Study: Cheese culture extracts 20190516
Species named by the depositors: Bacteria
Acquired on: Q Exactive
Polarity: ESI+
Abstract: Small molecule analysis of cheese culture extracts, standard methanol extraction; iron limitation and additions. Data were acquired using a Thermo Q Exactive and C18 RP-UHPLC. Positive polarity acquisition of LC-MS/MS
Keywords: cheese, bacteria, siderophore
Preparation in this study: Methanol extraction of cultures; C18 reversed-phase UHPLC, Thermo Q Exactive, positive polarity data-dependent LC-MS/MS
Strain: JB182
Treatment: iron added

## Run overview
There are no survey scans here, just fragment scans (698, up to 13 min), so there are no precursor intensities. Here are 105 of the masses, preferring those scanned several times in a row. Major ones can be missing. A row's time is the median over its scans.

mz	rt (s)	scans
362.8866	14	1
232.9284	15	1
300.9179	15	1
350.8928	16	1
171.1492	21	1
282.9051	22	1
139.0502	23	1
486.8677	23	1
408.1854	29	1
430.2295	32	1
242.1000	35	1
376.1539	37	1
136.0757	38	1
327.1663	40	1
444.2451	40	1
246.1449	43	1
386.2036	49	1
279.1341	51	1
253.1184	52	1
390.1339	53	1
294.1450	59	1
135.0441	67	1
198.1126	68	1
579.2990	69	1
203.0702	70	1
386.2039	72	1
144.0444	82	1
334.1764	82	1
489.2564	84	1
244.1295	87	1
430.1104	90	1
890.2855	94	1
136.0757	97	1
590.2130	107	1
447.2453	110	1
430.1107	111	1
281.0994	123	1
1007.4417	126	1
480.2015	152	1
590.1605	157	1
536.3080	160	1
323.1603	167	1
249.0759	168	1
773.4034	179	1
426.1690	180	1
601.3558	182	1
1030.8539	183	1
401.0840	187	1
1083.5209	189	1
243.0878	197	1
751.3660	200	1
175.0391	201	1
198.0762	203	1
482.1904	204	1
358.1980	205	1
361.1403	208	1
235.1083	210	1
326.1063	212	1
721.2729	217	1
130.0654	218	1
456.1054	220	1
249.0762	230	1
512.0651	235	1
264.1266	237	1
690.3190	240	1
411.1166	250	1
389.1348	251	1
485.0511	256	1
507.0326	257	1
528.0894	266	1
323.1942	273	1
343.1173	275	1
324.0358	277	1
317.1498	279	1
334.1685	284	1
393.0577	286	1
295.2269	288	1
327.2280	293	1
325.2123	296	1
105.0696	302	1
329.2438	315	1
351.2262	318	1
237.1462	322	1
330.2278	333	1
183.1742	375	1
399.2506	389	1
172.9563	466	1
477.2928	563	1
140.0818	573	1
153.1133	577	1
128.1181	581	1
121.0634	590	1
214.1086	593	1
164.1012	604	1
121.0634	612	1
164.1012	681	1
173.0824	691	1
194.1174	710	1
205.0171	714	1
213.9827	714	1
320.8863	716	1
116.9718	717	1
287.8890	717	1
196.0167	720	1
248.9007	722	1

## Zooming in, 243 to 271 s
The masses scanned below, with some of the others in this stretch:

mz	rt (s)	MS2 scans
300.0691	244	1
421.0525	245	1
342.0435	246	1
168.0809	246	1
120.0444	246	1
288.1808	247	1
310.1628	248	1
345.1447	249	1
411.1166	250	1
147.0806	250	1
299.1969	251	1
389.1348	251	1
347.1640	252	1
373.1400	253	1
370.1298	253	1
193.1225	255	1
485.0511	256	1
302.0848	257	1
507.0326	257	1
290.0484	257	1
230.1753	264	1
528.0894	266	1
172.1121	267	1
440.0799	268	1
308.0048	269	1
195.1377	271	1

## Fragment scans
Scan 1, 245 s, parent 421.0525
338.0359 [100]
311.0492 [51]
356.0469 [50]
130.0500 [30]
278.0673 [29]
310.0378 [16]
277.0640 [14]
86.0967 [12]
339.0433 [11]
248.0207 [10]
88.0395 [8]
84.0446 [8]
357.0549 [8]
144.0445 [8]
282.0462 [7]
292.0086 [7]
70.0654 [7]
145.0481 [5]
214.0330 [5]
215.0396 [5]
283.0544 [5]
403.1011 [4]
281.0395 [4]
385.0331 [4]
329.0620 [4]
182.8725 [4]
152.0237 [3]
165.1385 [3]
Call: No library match. Formula candidates: C18H17N2O6S2+, score 0.62. The first would be C18H16N2O6S2 as [M+H]+. Under C18H17N2O6S2+: peaks explained: 357.0549 C17H13N2O5S+, 339.0433 C17H11N2O4S+, 311.0492 C16H11N2O3S+, 310.0378 C13H12NO6S+, 283.0544 C15H11N2O2S+, 277.0640 C13H13N2O3S+, 248.0207 C12H10NOS2+, 144.0445 C9H6NO+, 130.0500 C5H8NO3+, 88.0395 C3H6NO2+, 84.0446 C4H6NO+, 70.0654 C4H8N+.

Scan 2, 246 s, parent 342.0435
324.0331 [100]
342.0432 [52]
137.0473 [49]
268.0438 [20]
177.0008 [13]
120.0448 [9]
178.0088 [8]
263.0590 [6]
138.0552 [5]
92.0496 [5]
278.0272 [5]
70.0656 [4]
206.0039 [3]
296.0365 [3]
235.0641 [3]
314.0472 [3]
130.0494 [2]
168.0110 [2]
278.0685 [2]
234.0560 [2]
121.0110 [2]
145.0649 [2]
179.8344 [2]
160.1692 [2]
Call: Best ion formula, uncertain: C17H12NO5S+.
Annotated peaks: 92.0496 C6H6N+; 120.0448 C7H6NO+; 137.0473 C7H7NO2+•; 177.0008 C9H5O2S+; 268.0438 C15H10NO2S+ loss of C2H2O3; 324.0331 C17H10NO4S+ loss of H2O; 342.0432 C17H12NO5S+ precursor

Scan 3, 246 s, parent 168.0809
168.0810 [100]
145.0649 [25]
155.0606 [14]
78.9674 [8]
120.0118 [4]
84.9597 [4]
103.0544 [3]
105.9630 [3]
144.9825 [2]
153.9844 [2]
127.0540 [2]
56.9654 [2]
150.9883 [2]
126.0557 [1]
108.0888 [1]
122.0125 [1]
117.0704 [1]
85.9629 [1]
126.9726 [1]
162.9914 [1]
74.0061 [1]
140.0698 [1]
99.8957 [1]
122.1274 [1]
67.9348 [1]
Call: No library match. Formula: undetermined. Low-mass fragments fit 127.0540 C10H7+, 117.0704 C9H9+.

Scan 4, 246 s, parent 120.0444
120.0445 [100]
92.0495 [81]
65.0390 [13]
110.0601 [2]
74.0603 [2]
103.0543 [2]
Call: [M+H-H2O]+ of C7H7NO2, probably 2-Aminobenzoic acid, Nc1ccccc1C(=O)O.
Annotated peaks: 65.0390 C5H5+ loss of C2HNO; 92.0495 C6H6N+ loss of CO; 120.0445 C7H6NO+ precursor
Ranked candidates for C7H7NO2 [M+H-H2O]+: 2-Aminobenzoic acid, Nc1ccccc1C(=O)O: 78%; something else: 22%

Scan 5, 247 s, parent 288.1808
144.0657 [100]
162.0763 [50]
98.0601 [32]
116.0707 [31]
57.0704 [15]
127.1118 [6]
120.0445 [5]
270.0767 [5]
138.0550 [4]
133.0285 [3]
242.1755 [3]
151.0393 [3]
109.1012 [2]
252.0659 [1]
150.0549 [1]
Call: Ion C14H26NO5+, likely [M+H]+ of C14H25NO5; structure open. Class: Carboxylic acids and derivatives.
Annotated peaks: 57.0704 C4H9+; 98.0601 C5H8NO+; 116.0707 C5H10NO2+; 120.0445 C7H6NO+; 127.1118 C8H15O+; 138.0550 C7H8NO2+; 144.0657 C6H10NO3+; 162.0763 C6H12NO4+
Ranked candidates for C14H25NO5 [M+H]+: aminoadipic-acid-C8:0, CCCCCCCC(=O)NC(CCCC(=O)O)C(=O)O (in silico): 11%; something else: 89%

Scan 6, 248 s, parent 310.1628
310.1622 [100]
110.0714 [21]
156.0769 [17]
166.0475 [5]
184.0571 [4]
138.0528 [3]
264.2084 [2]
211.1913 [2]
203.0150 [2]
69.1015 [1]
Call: Comes out with scan 5, and together they fit one molecule, C14H25NO5, as [M+H]+ there and [M+Na]+ here. So this ion is probably C14H25NNaO5+.

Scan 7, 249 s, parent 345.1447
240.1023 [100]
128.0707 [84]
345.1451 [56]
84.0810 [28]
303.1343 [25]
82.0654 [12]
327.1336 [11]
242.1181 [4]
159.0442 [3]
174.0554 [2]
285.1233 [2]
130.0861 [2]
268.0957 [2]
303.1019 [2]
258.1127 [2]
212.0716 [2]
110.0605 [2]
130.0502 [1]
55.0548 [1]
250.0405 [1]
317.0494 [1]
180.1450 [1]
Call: The ion is C18H21N2O5+.
Annotated peaks: 82.0654 C5H8N+; 84.0810 C5H10N+; 128.0707 C6H10NO2+; 240.1023 C15H14NO2+; 303.1343 C16H19N2O4+ loss of C2H2O; 327.1336 C18H19N2O4+ loss of H2O; 345.1451 C18H21N2O5+ precursor

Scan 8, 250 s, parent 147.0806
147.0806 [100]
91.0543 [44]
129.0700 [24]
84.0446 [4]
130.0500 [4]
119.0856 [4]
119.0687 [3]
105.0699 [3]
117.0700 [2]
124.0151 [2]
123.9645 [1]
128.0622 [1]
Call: Ion C10H11O+, likely [M+H]+ of C10H10O; structure open.
Annotated peaks: 91.0543 C7H7+ loss of C3H4O; 105.0699 C8H9+ loss of C2H2O; 117.0700 C9H9+ loss of CH2O; 119.0856 C9H11+ loss of CO; 129.0700 C10H9+ loss of H2O; 147.0806 C10H11O+ precursor
Ranked candidates for C10H10O [M+H]+: 2-Methyl-3-phenyl-2-propenal, CC(C=O)=Cc1ccccc1: 20%; 2-Phenyl-2-butenal, CC=C(C=O)c1ccccc1: 12%; something else: 68%

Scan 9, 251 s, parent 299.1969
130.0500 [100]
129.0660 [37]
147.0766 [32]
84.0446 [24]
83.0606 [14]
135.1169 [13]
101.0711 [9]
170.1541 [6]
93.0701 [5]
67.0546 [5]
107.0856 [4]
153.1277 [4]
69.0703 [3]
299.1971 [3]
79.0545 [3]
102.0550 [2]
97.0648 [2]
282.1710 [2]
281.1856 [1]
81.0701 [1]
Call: The ion is C15H27N2O4+. Class: Carboxylic acids and derivatives.
Annotated peaks: 67.0546 C5H7+; 83.0606 C4H7N2+; 84.0446 C4H6NO+; 93.0701 C7H9+; 101.0711 C4H9N2O+; 107.0856 C8H11+; 129.0660 C5H9N2O2+; 130.0500 C5H8NO3+; 135.1169 C10H15+; 147.0766 C5H11N2O3+; 170.1541 C10H20NO+; 299.1971 C15H27N2O4+ precursor

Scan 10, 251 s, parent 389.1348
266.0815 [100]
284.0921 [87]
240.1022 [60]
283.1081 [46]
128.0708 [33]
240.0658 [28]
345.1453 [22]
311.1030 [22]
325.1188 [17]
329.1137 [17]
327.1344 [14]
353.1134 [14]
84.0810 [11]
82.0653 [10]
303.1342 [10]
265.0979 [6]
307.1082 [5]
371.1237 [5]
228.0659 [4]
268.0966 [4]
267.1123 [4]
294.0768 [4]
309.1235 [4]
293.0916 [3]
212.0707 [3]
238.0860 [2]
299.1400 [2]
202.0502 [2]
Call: Best ion formula, uncertain: C19H21N2O7+.
Annotated peaks: 82.0653 C5H8N+; 84.0810 C5H10N+; 128.0708 C6H10NO2+; 228.0659 C13H10NO3+; 240.0658 C14H10NO3+; 240.1022 C15H14NO2+; 265.0979 C16H13N2O2+; 266.0815 C16H12NO3+; 268.0966 C16H14NO3+; 283.1081 C16H15N2O3+; 284.0921 C16H14NO4+; 303.1342 C16H19N2O4+ loss of C3H2O3; 307.1082 C18H15N2O3+; 311.1030 C17H15N2O4+ loss of C2H6O3; 325.1188 C18H17N2O4+ loss of CH2O2 + H2O; 327.1344 C18H19N2O4+ loss of CH2O3; 329.1137 C17H17N2O5+ loss of C2H4O2; 345.1453 C18H21N2O5+ loss of CO2; 353.1134 C19H17N2O5+ loss of 2 H2O; 371.1237 C19H19N2O6+ loss of H2O

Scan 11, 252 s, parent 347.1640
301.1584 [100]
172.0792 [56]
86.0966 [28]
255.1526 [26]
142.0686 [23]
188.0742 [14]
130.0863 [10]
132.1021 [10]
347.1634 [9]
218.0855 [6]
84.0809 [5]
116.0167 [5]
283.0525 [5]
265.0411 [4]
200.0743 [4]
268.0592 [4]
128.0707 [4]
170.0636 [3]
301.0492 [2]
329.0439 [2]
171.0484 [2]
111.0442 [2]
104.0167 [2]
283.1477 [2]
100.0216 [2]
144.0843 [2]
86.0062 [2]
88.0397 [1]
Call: Ion C15H27N2O5S+, likely [M+H]+ of C15H26N2O5S; structure open. Class: Carboxylic acids and derivatives.
Annotated peaks: 84.0809 C5H10N+; 86.0966 C5H12N+; 116.0167 C4H6NOS+; 130.0863 C6H12NO2+; 132.1021 C6H14NO2+; 142.0686 C7H12NS+; 172.0792 C8H14NOS+; 188.0742 C8H14NO2S+; 218.0855 C9H16NO3S+; 255.1526 C13H23N2OS+ loss of C2H4O4; 301.1584 C14H25N2O3S+ loss of CH2O2; 347.1634 C15H27N2O5S+ precursor

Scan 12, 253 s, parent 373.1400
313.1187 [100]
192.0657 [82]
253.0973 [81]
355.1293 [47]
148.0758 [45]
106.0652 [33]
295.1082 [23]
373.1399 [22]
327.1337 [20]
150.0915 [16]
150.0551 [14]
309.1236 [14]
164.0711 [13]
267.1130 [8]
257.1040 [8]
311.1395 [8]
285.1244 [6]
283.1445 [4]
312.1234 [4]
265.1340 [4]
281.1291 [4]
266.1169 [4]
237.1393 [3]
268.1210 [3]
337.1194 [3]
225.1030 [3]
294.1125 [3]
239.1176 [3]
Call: Best ion formula, uncertain: C19H21N2O6+.
Annotated peaks: 106.0652 C7H8N+; 148.0758 C9H10NO+; 150.0551 C8H8NO2+; 150.0915 C9H12NO+; 164.0711 C9H10NO2+; 192.0657 C10H10NO3+; 253.0973 C15H13N2O2+; 267.1130 C16H15N2O2+; 283.1445 C17H19N2O2+ loss of C2H2O4; 285.1244 C16H17N2O3+ loss of C3H4O3; 295.1082 C17H15N2O3+ loss of C2H6O3; 309.1236 C18H17N2O3+ loss of CH2O2 + H2O; 311.1395 C18H19N2O3+ loss of CH2O3; 312.1234 C18H18NO4+ loss of CH3NO2; 313.1187 C17H17N2O4+ loss of C2H4O2; 327.1337 C18H19N2O4+ loss of CH2O2; 355.1293 C19H19N2O5+ loss of H2O; 373.1399 C19H21N2O6+ precursor

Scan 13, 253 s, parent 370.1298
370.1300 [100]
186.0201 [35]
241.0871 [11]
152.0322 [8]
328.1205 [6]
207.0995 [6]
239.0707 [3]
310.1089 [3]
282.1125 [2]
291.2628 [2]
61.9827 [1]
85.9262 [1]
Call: Ion C15H25NNaO6S+, likely [M+Na]+ of C15H25NO6S; structure open. Class: Carboxylic acids and derivatives.
Annotated peaks: 152.0322 C5H7NNaO3+; 186.0201 C5H9NNaO3S+; 207.0995 C10H16NaO3+; 239.0707 C10H16NaO3S+; 241.0871 C10H18NaO3S+; 310.1089 C13H21NNaO4S+ loss of C2H4O2; 370.1300 C15H25NNaO6S+ precursor

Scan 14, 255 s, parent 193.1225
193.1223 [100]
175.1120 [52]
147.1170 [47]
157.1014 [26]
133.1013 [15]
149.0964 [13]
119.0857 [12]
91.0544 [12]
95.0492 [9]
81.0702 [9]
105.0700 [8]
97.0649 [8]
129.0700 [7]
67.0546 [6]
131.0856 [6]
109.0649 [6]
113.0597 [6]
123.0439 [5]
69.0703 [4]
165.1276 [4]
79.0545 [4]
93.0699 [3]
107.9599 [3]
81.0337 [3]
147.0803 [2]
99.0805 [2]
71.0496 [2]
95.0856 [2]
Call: The ion is C12H17O2+.
Annotated peaks: 67.0546 C5H7+; 69.0703 C5H9+; 71.0496 C4H7O+; 79.0545 C6H7+; 81.0337 C5H5O+; 81.0702 C6H9+; 91.0544 C7H7+; 93.0699 C7H9+; 95.0492 C6H7O+ loss of C6H10O; 97.0649 C6H9O+ loss of C6H8O; 99.0805 C6H11O+ loss of C6H6O; 105.0700 C8H9+ loss of C4H8O2; 109.0649 C7H9O+ loss of C5H8O; 113.0597 C6H9O2+ loss of C6H8; 119.0857 C9H11+ loss of C3H6O2; 123.0439 C7H7O2+ loss of C5H10; 129.0700 C10H9+; 131.0856 C10H11+ loss of C2H6O2; 133.1013 C10H13+ loss of C2H4O2; 147.0803 C10H11O+ loss of C2H6O; 147.1170 C11H15+ loss of CH2O2; 149.0964 C10H13O+ loss of C2H4O; 157.1014 C12H13+ loss of 2 H2O; 165.1276 C11H17O+ loss of CO; 175.1120 C12H15O+ loss of H2O; 193.1223 C12H17O2+ precursor

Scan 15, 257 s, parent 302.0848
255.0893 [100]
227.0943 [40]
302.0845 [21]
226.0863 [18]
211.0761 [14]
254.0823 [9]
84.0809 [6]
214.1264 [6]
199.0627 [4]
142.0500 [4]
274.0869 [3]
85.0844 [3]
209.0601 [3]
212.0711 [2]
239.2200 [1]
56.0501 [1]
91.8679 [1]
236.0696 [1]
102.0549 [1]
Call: Formula C16H15NO3S ([M+H]+), rings plus double bonds: 10. No structure assigned.
Annotated peaks: 84.0809 C5H10N+; 211.0761 C14H11O2+ loss of C2H5NOS; 226.0863 C14H12NO2+ loss of C2H4OS; 227.0943 C14H13NO2+•; 254.0823 C15H12NO3+ loss of CH4S; 255.0893 C15H13NO3+•; 302.0845 C16H16NO3S+ precursor

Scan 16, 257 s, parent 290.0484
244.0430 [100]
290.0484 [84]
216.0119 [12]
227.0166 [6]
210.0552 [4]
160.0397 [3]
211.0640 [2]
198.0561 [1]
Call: Ion C14H12NO4S+, likely [M+H]+ of C14H11NO4S; structure open.
Annotated peaks: 210.0552 C13H8NO2+ loss of CH4O2S; 216.0119 C11H6NO2S+ loss of C3H6O2; 227.0166 C13H7O2S+ loss of CH5NO2; 244.0430 C13H10NO2S+ loss of CH2O2; 290.0484 C14H12NO4S+ precursor

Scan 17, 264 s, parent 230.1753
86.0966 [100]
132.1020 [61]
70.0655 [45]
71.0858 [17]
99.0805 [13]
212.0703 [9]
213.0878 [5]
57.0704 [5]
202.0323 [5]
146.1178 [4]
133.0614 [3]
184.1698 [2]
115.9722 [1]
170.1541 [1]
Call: Ion C12H24NO3+, likely [M+H]+ of C12H23NO3; structure open. Class: Carboxylic acids and derivatives.
Annotated peaks: 57.0704 C4H9+; 70.0655 C4H8N+; 71.0858 C5H11+; 86.0966 C5H12N+; 99.0805 C6H11O+; 132.1020 C6H14NO2+ loss of C6H10O

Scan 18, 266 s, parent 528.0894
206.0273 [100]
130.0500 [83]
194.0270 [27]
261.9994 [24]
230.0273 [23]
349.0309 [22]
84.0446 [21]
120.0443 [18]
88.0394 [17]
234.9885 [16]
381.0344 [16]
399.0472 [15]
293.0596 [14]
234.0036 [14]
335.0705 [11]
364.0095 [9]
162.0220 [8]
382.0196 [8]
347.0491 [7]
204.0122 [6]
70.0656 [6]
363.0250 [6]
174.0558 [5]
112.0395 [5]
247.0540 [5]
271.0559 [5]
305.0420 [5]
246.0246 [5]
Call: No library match. Formula candidates: C24H22N3O7S2+, score 0.39. Precursor loses C5H7NO3 to 399.0472. Low-mass fragments fit 130.0500 C5H8NO3+, 112.0395 C5H6NO2+, 88.0394 C3H6NO2+, 84.0446 C4H6NO+, 70.0656 C4H8N+. Possible markers: 84.0446 (glutamate or glutamine fragment).

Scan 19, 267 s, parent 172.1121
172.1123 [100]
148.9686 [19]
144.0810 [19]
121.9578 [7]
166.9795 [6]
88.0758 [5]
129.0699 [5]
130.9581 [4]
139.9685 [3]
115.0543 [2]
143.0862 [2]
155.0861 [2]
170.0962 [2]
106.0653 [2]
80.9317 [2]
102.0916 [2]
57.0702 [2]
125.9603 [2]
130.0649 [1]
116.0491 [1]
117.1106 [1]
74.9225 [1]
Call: The ion is C12H14N+. Another ion of the same compound would help confirm this.

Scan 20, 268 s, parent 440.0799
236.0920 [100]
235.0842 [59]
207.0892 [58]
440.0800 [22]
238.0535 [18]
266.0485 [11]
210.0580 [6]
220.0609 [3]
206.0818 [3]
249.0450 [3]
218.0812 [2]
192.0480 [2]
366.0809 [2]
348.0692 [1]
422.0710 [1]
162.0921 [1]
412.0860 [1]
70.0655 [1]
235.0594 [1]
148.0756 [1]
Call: C22H18NO7S+ fits the precursor's mass; [M+H]+ of C22H17NO7S. Structure not assigned.
Annotated peaks: 210.0580 C10H12NO2S+; 235.0842 C12H13NO4+•; 238.0535 C11H12NO3S+; 266.0485 C12H12NO4S+; 440.0800 C22H18NO7S+ precursor

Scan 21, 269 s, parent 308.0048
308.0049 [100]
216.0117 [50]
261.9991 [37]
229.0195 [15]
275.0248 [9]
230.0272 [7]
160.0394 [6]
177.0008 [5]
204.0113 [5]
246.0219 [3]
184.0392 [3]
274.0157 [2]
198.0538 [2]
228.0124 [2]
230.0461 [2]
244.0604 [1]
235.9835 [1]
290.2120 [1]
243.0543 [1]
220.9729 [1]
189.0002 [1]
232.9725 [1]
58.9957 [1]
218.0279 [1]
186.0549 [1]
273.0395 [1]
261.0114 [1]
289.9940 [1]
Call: Ion C13H10NO4S2+, likely [M+H]+ of C13H9NO4S2; structure open.
Annotated peaks: 160.0394 C9H6NO2+; 177.0008 C9H5O2S+; 184.0392 C11H6NO2+; 204.0113 C10H6NO2S+; 216.0117 C11H6NO2S+ loss of C2H4O2S; 229.0195 C12H7NO2S+•; 230.0272 C12H8NO2S+ loss of CH2O2S; 246.0219 C12H8NO3S+ loss of CH2OS; 261.9991 C12H8NO2S2+ loss of CH2O2; 275.0248 C13H9NO4S+•; 308.0049 C13H10NO4S2+ precursor

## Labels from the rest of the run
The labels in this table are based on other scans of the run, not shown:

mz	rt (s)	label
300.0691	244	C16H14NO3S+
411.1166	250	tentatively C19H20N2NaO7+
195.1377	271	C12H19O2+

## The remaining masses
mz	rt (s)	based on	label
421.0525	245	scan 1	no label
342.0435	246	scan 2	tentatively C17H12NO5S+
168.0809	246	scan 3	no label
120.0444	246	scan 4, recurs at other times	likely 2-Aminobenzoic acid, C7H7NO2 [M+H-H2O]+ (perhaps background, or a peak's tail)
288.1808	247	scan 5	probably C14H25NO5 [M+H]+
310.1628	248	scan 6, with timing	probably [M+Na]+ of the molecule that gives 288.1808 (C14H25NO5)
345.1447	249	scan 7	C18H21N2O5+
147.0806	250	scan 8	probably C10H10O [M+H]+
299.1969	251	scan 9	C15H27N2O4+
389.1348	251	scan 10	tentatively C19H21N2O7+
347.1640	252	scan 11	probably C15H26N2O5S [M+H]+
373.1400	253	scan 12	tentatively C19H21N2O6+
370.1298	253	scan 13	probably C15H25NO6S [M+Na]+
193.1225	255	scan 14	C12H17O2+
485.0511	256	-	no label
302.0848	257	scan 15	probably C16H15NO3S [M+H]+
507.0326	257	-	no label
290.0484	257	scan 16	probably C14H11NO4S [M+H]+
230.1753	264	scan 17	probably C12H23NO3 [M+H]+
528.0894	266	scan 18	no label
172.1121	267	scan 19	probably C12H14N+
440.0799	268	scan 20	probably C22H17NO7S [M+H]+
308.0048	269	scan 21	probably C13H9NO4S2 [M+H]+

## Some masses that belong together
- At 247 s, 2 masses probably come from one molecule, C14H25NO5: 288.1808 [M+H]+ and 310.1628 [M+Na]+.